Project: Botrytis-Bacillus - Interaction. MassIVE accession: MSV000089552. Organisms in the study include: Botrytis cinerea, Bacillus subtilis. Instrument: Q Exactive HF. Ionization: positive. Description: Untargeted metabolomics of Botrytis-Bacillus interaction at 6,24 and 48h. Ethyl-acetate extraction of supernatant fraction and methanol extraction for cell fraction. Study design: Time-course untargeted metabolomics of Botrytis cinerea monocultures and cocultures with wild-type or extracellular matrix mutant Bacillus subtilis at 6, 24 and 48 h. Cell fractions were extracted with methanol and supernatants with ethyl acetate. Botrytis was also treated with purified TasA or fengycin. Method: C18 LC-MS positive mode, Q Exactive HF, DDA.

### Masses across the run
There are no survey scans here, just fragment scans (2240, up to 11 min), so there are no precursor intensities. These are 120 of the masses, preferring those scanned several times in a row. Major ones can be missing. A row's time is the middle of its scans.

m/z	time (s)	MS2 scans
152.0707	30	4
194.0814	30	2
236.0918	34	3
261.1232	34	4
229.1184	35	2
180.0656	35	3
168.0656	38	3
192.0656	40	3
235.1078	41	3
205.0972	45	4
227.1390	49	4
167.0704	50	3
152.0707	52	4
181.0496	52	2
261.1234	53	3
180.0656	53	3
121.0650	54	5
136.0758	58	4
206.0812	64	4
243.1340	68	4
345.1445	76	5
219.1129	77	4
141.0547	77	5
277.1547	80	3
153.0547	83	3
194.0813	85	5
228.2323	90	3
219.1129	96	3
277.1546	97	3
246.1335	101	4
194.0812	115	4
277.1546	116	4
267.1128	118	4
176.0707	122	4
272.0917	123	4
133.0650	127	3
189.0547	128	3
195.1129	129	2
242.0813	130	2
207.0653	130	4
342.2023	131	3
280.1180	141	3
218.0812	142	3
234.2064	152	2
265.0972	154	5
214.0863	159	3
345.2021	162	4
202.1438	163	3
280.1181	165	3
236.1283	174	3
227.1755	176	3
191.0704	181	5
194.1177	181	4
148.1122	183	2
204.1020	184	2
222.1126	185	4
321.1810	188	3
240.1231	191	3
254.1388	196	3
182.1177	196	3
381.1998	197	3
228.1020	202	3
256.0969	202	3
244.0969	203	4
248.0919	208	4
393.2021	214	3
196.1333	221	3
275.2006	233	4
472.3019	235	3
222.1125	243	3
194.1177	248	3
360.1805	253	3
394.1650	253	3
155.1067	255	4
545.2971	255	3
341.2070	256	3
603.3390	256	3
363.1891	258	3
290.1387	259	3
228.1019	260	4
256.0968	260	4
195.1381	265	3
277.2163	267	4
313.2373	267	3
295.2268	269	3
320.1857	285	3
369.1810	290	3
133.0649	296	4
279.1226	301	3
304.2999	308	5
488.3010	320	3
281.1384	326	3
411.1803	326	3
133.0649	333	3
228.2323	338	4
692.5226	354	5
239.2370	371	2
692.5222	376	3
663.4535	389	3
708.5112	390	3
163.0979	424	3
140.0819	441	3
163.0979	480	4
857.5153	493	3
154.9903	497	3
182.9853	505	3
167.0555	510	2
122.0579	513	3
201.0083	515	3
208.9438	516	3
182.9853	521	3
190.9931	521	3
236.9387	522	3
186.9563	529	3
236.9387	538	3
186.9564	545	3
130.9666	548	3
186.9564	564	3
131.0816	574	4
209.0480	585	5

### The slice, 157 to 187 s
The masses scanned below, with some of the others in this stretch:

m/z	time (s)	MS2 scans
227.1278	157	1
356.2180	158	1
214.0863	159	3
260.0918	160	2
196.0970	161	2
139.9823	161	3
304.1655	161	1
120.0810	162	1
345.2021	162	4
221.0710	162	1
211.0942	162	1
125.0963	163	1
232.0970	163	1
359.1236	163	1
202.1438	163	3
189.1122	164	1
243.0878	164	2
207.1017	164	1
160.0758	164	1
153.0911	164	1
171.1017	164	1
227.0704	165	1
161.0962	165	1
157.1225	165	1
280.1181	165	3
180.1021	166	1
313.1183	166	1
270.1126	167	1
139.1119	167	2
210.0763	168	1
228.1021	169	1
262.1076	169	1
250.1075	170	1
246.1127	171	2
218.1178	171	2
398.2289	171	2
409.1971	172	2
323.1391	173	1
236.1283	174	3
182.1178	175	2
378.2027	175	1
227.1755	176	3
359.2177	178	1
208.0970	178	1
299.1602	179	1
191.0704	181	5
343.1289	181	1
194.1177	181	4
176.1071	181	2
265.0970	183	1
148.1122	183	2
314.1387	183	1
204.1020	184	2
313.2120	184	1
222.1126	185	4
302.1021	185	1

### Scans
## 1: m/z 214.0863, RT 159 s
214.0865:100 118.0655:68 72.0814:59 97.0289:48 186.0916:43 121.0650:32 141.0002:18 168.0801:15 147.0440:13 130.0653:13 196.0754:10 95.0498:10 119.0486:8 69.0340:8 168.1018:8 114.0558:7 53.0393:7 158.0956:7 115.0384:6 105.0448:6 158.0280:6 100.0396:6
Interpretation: Ion formula C13H12NO2+; adduct and structure open. May be an in-source fragment.
Fragment ions: 53.0393 = C4H5+ | 69.0340 = C4H5O+ | 95.0498 = C6H7O+ | 97.0289 = C5H5O2+ | 100.0396 = C4H6NO2+ | 114.0558 = C5H8NO2+ | 118.0655 = C8H8N+ | 119.0486 = C8H7O+ | 121.0650 = C8H9O+ | 130.0653 = C9H8N+ | 147.0440 = C9H7O2+ | 186.0916 = C12H12NO+ | 196.0754 = C13H10NO+ | 214.0865 = C13H12NO2+ (precursor)

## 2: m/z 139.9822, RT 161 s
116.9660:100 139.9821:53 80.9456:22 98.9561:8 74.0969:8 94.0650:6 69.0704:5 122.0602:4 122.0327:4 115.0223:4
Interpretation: Formula: undetermined. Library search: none.

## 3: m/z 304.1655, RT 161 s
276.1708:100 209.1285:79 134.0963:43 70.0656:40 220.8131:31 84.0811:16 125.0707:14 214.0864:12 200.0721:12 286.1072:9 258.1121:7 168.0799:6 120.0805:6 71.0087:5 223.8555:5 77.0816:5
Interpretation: Likely formula C16H21N3O3 ([M+H]+, ion C16H22N3O3+). Likely class: Carboxylic acids and derivatives.
Fragment ions: 70.0656 = C4H8N+ | 84.0811 = C5H10N+ | 120.0805 = C8H10N+ | 125.0707 = C6H9N2O+ | 134.0963 = C9H12N+ | 200.0721 = C12H10NO2+ | 209.1285 = C11H17N2O2+ | 214.0864 = C13H12NO2+ | 276.1708 = C15H22N3O2+

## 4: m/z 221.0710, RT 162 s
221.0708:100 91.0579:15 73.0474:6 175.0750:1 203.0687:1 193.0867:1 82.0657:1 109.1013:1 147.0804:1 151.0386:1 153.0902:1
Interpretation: Ion formula probably C14H9N2O+.

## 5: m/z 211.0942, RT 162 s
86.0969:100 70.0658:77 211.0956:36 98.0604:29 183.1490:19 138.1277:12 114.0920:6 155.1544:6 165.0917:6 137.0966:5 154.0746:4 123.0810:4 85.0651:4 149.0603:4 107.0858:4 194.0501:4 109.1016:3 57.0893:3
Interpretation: Low-mass fragments fit 70.0658 C4H8N+. Possible markers: 70.0658 (proline immonium). Formula: undetermined. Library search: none.

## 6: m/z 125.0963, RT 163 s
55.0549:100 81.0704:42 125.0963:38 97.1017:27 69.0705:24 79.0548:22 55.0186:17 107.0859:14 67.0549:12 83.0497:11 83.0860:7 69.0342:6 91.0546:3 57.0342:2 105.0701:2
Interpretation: Likely formula C8H12O ([M+H]+, ion C8H13O+).
Fragment ions: 55.0186 = C3H3O+ | 55.0549 = C4H7+ | 67.0549 = C5H7+ | 69.0342 = C4H5O+ | 69.0705 = C5H9+ | 79.0548 = C6H7+ | 81.0704 = C6H9+ | 83.0497 = C5H7O+ | 83.0860 = C6H11+ | 97.1017 = C7H13+ | 107.0859 = C8H11+ | 125.0963 = C8H13O+ (precursor)

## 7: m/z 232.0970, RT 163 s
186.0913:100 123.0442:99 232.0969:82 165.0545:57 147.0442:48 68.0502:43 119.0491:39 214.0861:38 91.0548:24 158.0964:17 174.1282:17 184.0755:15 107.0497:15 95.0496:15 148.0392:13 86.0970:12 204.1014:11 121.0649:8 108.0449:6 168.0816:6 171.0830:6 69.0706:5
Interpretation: Ion formula C13H14NO3+; adduct and structure open. May be an in-source fragment.
Fragment ions: 68.0502 = C4H6N+ | 69.0706 = C5H9+ | 91.0548 = C7H7+ | 95.0496 = C6H7O+ | 107.0497 = C7H7O+ | 108.0449 = C6H6NO+ | 119.0491 = C8H7O+ | 121.0649 = C8H9O+ | 123.0442 = C7H7O2+ | 147.0442 = C9H7O2+ | 148.0392 = C8H6NO2+ | 158.0964 = C11H12N+ | 165.0545 = C9H9O3+ | 168.0816 = C12H10N+ | 184.0755 = C12H10NO+ | 186.0913 = C12H12NO+ | 214.0861 = C13H12NO2+ | 232.0969 = C13H14NO3+ (precursor)

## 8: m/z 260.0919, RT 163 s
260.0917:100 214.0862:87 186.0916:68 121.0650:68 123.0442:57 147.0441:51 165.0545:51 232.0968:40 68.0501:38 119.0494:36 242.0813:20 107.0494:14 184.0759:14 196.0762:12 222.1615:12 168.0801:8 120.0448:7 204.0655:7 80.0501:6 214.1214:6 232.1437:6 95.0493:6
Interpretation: Likely formula C14H13NO4 ([M+H]+, ion C14H14NO4+).
Fragment ions: 68.0501 = C4H6N+ | 80.0501 = C5H6N+ | 95.0493 = C6H7O+ | 107.0494 = C7H7O+ | 119.0494 = C8H7O+ | 120.0448 = C7H6NO+ | 121.0650 = C8H9O+ | 123.0442 = C7H7O2+ | 147.0441 = C9H7O2+ | 165.0545 = C9H9O3+ | 184.0759 = C12H10NO+ | 186.0916 = C12H12NO+ | 196.0762 = C13H10NO+ | 204.0655 = C11H10NO3+ | 214.0862 = C13H12NO2+ | 232.0968 = C13H14NO3+ | 242.0813 = C14H12NO3+ | 260.0917 = C14H14NO4+ (precursor)
Chance of each structure for C14H13NO4 [M+H]+: O=Cc1cccn1C(Cc1ccc(O)cc1)C(=O)O (in silico) 19% | something else 81%

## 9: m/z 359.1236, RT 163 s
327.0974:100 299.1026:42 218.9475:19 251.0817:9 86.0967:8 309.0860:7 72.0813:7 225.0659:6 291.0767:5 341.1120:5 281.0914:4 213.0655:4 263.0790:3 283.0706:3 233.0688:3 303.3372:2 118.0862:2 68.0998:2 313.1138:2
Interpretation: Losses from the precursor: CH4O to 327.0974, C2H4O2 to 299.1026. Low-mass fragments fit 86.0967 C5H12N+, 72.0813 C4H10N+. Formula: undetermined. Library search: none.

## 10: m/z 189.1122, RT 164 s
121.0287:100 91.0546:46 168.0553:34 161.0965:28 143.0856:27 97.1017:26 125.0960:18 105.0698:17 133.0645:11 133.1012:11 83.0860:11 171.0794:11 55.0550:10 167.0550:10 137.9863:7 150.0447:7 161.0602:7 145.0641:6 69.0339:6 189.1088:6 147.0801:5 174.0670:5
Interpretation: Likely formula C9H16O4 ([M+H]+, ion C9H17O4+). Much of the strong signal is not assigned to this ion.

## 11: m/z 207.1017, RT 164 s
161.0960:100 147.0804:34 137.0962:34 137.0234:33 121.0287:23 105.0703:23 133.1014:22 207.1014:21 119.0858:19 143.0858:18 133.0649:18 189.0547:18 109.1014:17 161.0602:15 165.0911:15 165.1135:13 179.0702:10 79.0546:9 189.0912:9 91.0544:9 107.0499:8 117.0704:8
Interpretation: Ion formula C12H15O3+; adduct and structure open.
Fragment ions: 79.0546 = C6H7+ | 91.0544 = C7H7+ | 105.0703 = C8H9+ | 107.0499 = C7H7O+ | 109.1014 = C8H13+ | 117.0704 = C9H9+ | 119.0858 = C9H11+ | 121.0287 = C7H5O2+ | 133.0649 = C9H9O+ | 133.1014 = C10H13+ | 137.0234 = C7H5O3+ | 137.0962 = C9H13O+ | 143.0858 = C11H11+ | 147.0804 = C10H11O+ | 161.0602 = C10H9O2+ | 161.0960 = C11H13O+ | 165.0911 = C10H13O2+ | 179.0702 = C10H11O3+ | 189.0912 = C12H13O2+ | 207.1014 = C12H15O3+ (precursor)

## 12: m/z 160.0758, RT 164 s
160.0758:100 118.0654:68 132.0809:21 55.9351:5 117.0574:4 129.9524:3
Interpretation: Likely formula C10H9NO ([M+H]+, ion C10H10NO+). Likely class: Indoles and derivatives.
Fragment ions: 118.0654 = C8H8N+ | 132.0809 = C9H10N+ | 160.0758 = C10H10NO+ (precursor)
Chance of each structure for C10H9NO [M+H]+: Indole-3-acetaldehyde, O=CCc1c[nH]c2ccccc12 28% | something else 72%

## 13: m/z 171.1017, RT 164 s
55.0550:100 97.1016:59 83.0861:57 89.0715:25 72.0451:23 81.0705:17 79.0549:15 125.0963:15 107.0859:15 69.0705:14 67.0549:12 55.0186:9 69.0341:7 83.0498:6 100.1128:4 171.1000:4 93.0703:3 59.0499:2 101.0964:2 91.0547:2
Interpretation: Ion formula C9H15O3+; adduct and structure open. Likely class: Lactones.
Fragment ions: 55.0186 = C3H3O+ | 55.0550 = C4H7+ | 67.0549 = C5H7+ | 69.0341 = C4H5O+ | 69.0705 = C5H9+ | 79.0549 = C6H7+ | 81.0705 = C6H9+ | 83.0498 = C5H7O+ | 83.0861 = C6H11+ | 97.1016 = C7H13+ | 107.0859 = C8H11+ | 125.0963 = C8H13O+

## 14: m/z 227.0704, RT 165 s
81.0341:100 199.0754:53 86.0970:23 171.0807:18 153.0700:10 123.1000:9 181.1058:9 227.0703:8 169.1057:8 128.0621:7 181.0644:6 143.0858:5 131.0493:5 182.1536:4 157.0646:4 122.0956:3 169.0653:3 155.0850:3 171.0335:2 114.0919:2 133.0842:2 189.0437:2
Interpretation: Losses from the precursor: CO to 199.0754. Low-mass fragments fit 86.0970 C5H12N+, 81.0341 C5H5O+. Possible markers: 86.0970 (leucine or isoleucine immonium). Formula: undetermined. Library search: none.

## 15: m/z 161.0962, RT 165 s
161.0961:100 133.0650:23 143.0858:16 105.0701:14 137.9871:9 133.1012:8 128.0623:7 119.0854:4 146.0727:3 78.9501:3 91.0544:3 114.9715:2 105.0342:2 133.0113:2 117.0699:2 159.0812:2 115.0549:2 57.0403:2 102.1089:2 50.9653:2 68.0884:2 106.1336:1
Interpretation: Ion formula C11H13O+; adduct and structure open. A better scan would help confirm this.
Fragment ions: 91.0544 = C7H7+ | 105.0342 = C7H5O+ | 105.0701 = C8H9+ | 115.0549 = C9H7+ | 117.0699 = C9H9+ | 119.0854 = C9H11+ | 128.0623 = C10H8+• | 133.0650 = C9H9O+ | 133.1012 = C10H13+ | 143.0858 = C11H11+ | 146.0727 = C10H10O+• | 161.0961 = C11H13O+ (precursor)

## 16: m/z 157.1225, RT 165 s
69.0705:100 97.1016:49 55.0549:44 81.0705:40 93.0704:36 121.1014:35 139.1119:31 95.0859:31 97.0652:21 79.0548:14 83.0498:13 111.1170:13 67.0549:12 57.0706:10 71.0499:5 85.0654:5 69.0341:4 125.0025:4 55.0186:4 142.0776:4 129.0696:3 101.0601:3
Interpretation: [M+H]+ of C9H16O2; a weak lead is Delta-nonalactone, CCCCC1CCCC(=O)O1 or something close to it. Likely class: Lactones.
Fragment ions: 55.0549 = C4H7+ | 57.0706 = C4H9+ | 67.0549 = C5H7+ | 69.0341 = C4H5O+ | 69.0705 = C5H9+ | 71.0499 = C4H7O+ | 79.0548 = C6H7+ | 81.0705 = C6H9+ | 83.0498 = C5H7O+ | 85.0654 = C5H9O+ | 93.0704 = C7H9+ | 95.0859 = C7H11+ | 97.0652 = C6H9O+ | 97.1016 = C7H13+ | 111.1170 = C8H15+ | 121.1014 = C9H13+ | 139.1119 = C9H15O+
Chance of each structure for C9H16O2 [M+H]+: Delta-nonalactone, CCCCC1CCCC(=O)O1 28% | -Nonanolactone, CCCCCC1CCC(=O)O1 14% | 3-Methyl-4-octanolide, CCCCC1OC(=O)CC1C 5% | 4-Hydroxynonenal, CCCCCC(O)C=CC=O 3% | something else 50%

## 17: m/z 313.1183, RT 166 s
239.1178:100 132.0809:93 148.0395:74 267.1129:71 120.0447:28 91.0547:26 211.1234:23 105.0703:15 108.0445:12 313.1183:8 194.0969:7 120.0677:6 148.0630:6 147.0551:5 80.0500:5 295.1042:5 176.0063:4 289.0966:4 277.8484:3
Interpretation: Likely formula C17H16N2O4 ([M+H]+, ion C17H17N2O4+).
Fragment ions: 80.0500 = C5H6N+ | 91.0547 = C7H7+ | 105.0703 = C8H9+ | 108.0445 = C6H6NO+ | 120.0447 = C7H6NO+ | 132.0809 = C9H10N+ | 147.0551 = C8H7N2O+ | 148.0395 = C8H6NO2+ | 194.0969 = C14H12N+ | 211.1234 = C14H15N2+ | 239.1178 = C15H15N2O+ | 267.1129 = C16H15N2O2+ | 313.1183 = C17H17N2O4+ (precursor)

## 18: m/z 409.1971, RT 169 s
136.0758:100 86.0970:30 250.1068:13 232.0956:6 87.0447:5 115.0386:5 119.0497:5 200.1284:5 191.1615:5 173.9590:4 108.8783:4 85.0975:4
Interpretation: Likely formula C20H28N2O7 ([M+H]+, ion C20H29N2O7+). Likely class: Carboxylic acids and derivatives.
Fragment ions: 86.0970 = C5H12N+ | 87.0447 = C4H7O2+ | 115.0386 = C5H7O3+ | 119.0497 = C8H7O+ | 136.0758 = C8H10NO+ | 200.1284 = C10H18NO3+

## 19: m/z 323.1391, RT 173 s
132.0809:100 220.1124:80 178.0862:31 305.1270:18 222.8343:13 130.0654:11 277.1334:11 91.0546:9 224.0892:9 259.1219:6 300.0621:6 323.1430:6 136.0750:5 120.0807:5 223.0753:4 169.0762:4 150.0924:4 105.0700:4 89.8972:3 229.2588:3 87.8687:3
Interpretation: Likely formula C19H18N2O3 ([M+H]+, ion C19H19N2O3+).
Fragment ions: 91.0546 = C7H7+ | 120.0807 = C8H10N+ | 130.0654 = C9H8N+ | 132.0809 = C9H10N+ | 178.0862 = C10H12NO2+ | 220.1124 = C16H14N+ | 277.1334 = C18H17N2O+ | 323.1430 = C19H19N2O3+ (precursor)
Chance of each structure for C19H18N2O3 [M+H]+: O=C(CNC(Cc1ccccc1)C(=O)O)c1c[nH]c2ccccc12 (in silico) 19% | something else 81%

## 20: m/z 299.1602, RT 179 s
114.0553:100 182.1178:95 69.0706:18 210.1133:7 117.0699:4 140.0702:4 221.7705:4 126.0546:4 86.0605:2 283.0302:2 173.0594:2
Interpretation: Ion formula probably C14H23N2O5+. Likely class: Carboxylic acids and derivatives.
Fragment ions: 69.0706 = C5H9+ | 114.0553 = C5H8NO2+ | 117.0699 = C9H9+ | 182.1178 = C10H16NO2+ | 210.1133 = C11H16NO3+

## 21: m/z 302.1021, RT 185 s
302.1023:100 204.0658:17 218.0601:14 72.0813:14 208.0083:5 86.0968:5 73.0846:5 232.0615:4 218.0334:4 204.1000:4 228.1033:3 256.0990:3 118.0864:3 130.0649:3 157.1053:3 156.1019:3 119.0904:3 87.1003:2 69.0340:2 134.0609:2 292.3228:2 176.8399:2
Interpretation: Ion formula C16H16NO5+; adduct and structure open. This ion alone may not settle the call.
Fragment ions: 69.0340 = C4H5O+ | 72.0813 = C4H10N+ | 130.0649 = C9H8N+ | 134.0609 = C8H8NO+ | 204.0658 = C11H10NO3+ | 218.0601 = C15H8NO+ | 228.1033 = C14H14NO2+ | 232.0615 = C12H10NO4+ | 302.1023 = C16H16NO5+ (precursor)

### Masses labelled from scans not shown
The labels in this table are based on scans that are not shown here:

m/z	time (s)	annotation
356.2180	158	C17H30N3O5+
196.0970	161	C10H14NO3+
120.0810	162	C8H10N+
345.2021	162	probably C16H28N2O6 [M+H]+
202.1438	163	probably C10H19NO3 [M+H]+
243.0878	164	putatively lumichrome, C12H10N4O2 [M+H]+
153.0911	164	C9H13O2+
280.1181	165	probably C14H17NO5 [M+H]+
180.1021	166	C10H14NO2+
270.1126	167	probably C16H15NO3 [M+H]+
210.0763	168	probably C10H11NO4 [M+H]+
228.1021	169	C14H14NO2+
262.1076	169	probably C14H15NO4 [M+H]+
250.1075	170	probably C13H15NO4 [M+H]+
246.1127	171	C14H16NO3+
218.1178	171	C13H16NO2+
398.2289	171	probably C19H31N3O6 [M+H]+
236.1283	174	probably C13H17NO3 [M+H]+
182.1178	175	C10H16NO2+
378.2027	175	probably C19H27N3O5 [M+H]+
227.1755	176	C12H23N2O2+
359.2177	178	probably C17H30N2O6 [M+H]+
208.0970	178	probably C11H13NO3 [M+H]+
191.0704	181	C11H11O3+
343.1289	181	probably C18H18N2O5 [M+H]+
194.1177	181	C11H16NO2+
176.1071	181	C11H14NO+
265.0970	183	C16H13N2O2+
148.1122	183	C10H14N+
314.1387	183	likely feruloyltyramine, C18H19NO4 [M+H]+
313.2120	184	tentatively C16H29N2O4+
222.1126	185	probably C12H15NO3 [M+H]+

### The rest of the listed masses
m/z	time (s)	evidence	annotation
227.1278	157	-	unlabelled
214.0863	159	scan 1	C13H12NO2+
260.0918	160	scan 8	probably C14H13NO4 [M+H]+
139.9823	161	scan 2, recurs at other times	unlabelled (perhaps background, or a peak's tail)
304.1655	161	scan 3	probably C16H21N3O3 [M+H]+
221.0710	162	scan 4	tentatively C14H9N2O+
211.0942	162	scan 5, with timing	probably [M+Na]+ of the molecule that gives 189.1122 (C9H16O4)
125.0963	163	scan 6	probably C8H12O [M+H]+
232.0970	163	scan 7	C13H14NO3+
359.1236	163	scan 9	unlabelled
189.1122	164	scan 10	probably C9H16O4 [M+H]+ (the spectrum may be mixed)
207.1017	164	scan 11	C12H15O3+
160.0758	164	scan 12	probably C10H9NO [M+H]+
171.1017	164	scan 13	C9H15O3+
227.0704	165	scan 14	unlabelled
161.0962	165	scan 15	probably C11H13O+
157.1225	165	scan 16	tentatively Delta-nonalactone or an isomer, C9H16O2 [M+H]+
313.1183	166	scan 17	probably C17H16N2O4 [M+H]+
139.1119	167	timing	probably [M+H-H2O]+ of the molecule that gives 157.1225 (tentatively Delta-nonalactone or an isomer)
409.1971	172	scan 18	probably C20H28N2O7 [M+H]+
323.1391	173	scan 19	probably C19H18N2O3 [M+H]+
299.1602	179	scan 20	tentatively C14H23N2O5+
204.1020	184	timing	probably [M+H-H2O]+ of the molecule that gives 222.1126 (C12H15NO3)
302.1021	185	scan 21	probably C16H16NO5+

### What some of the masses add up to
- At 164 s, 2 masses probably come from one molecule, C9H16O4: 189.1122 [M+H]+ and 211.0942 [M+Na]+.
- At 165 s, 2 masses probably come from one molecule, tentatively Delta-nonalactone or an isomer (C9H16O2): 157.1225 [M+H]+ and 139.1119 [M+H-H2O]+.
- At 185 s, 2 masses probably come from one molecule, C12H15NO3: 222.1126 [M+H]+ and 204.1020 [M+H-H2O]+.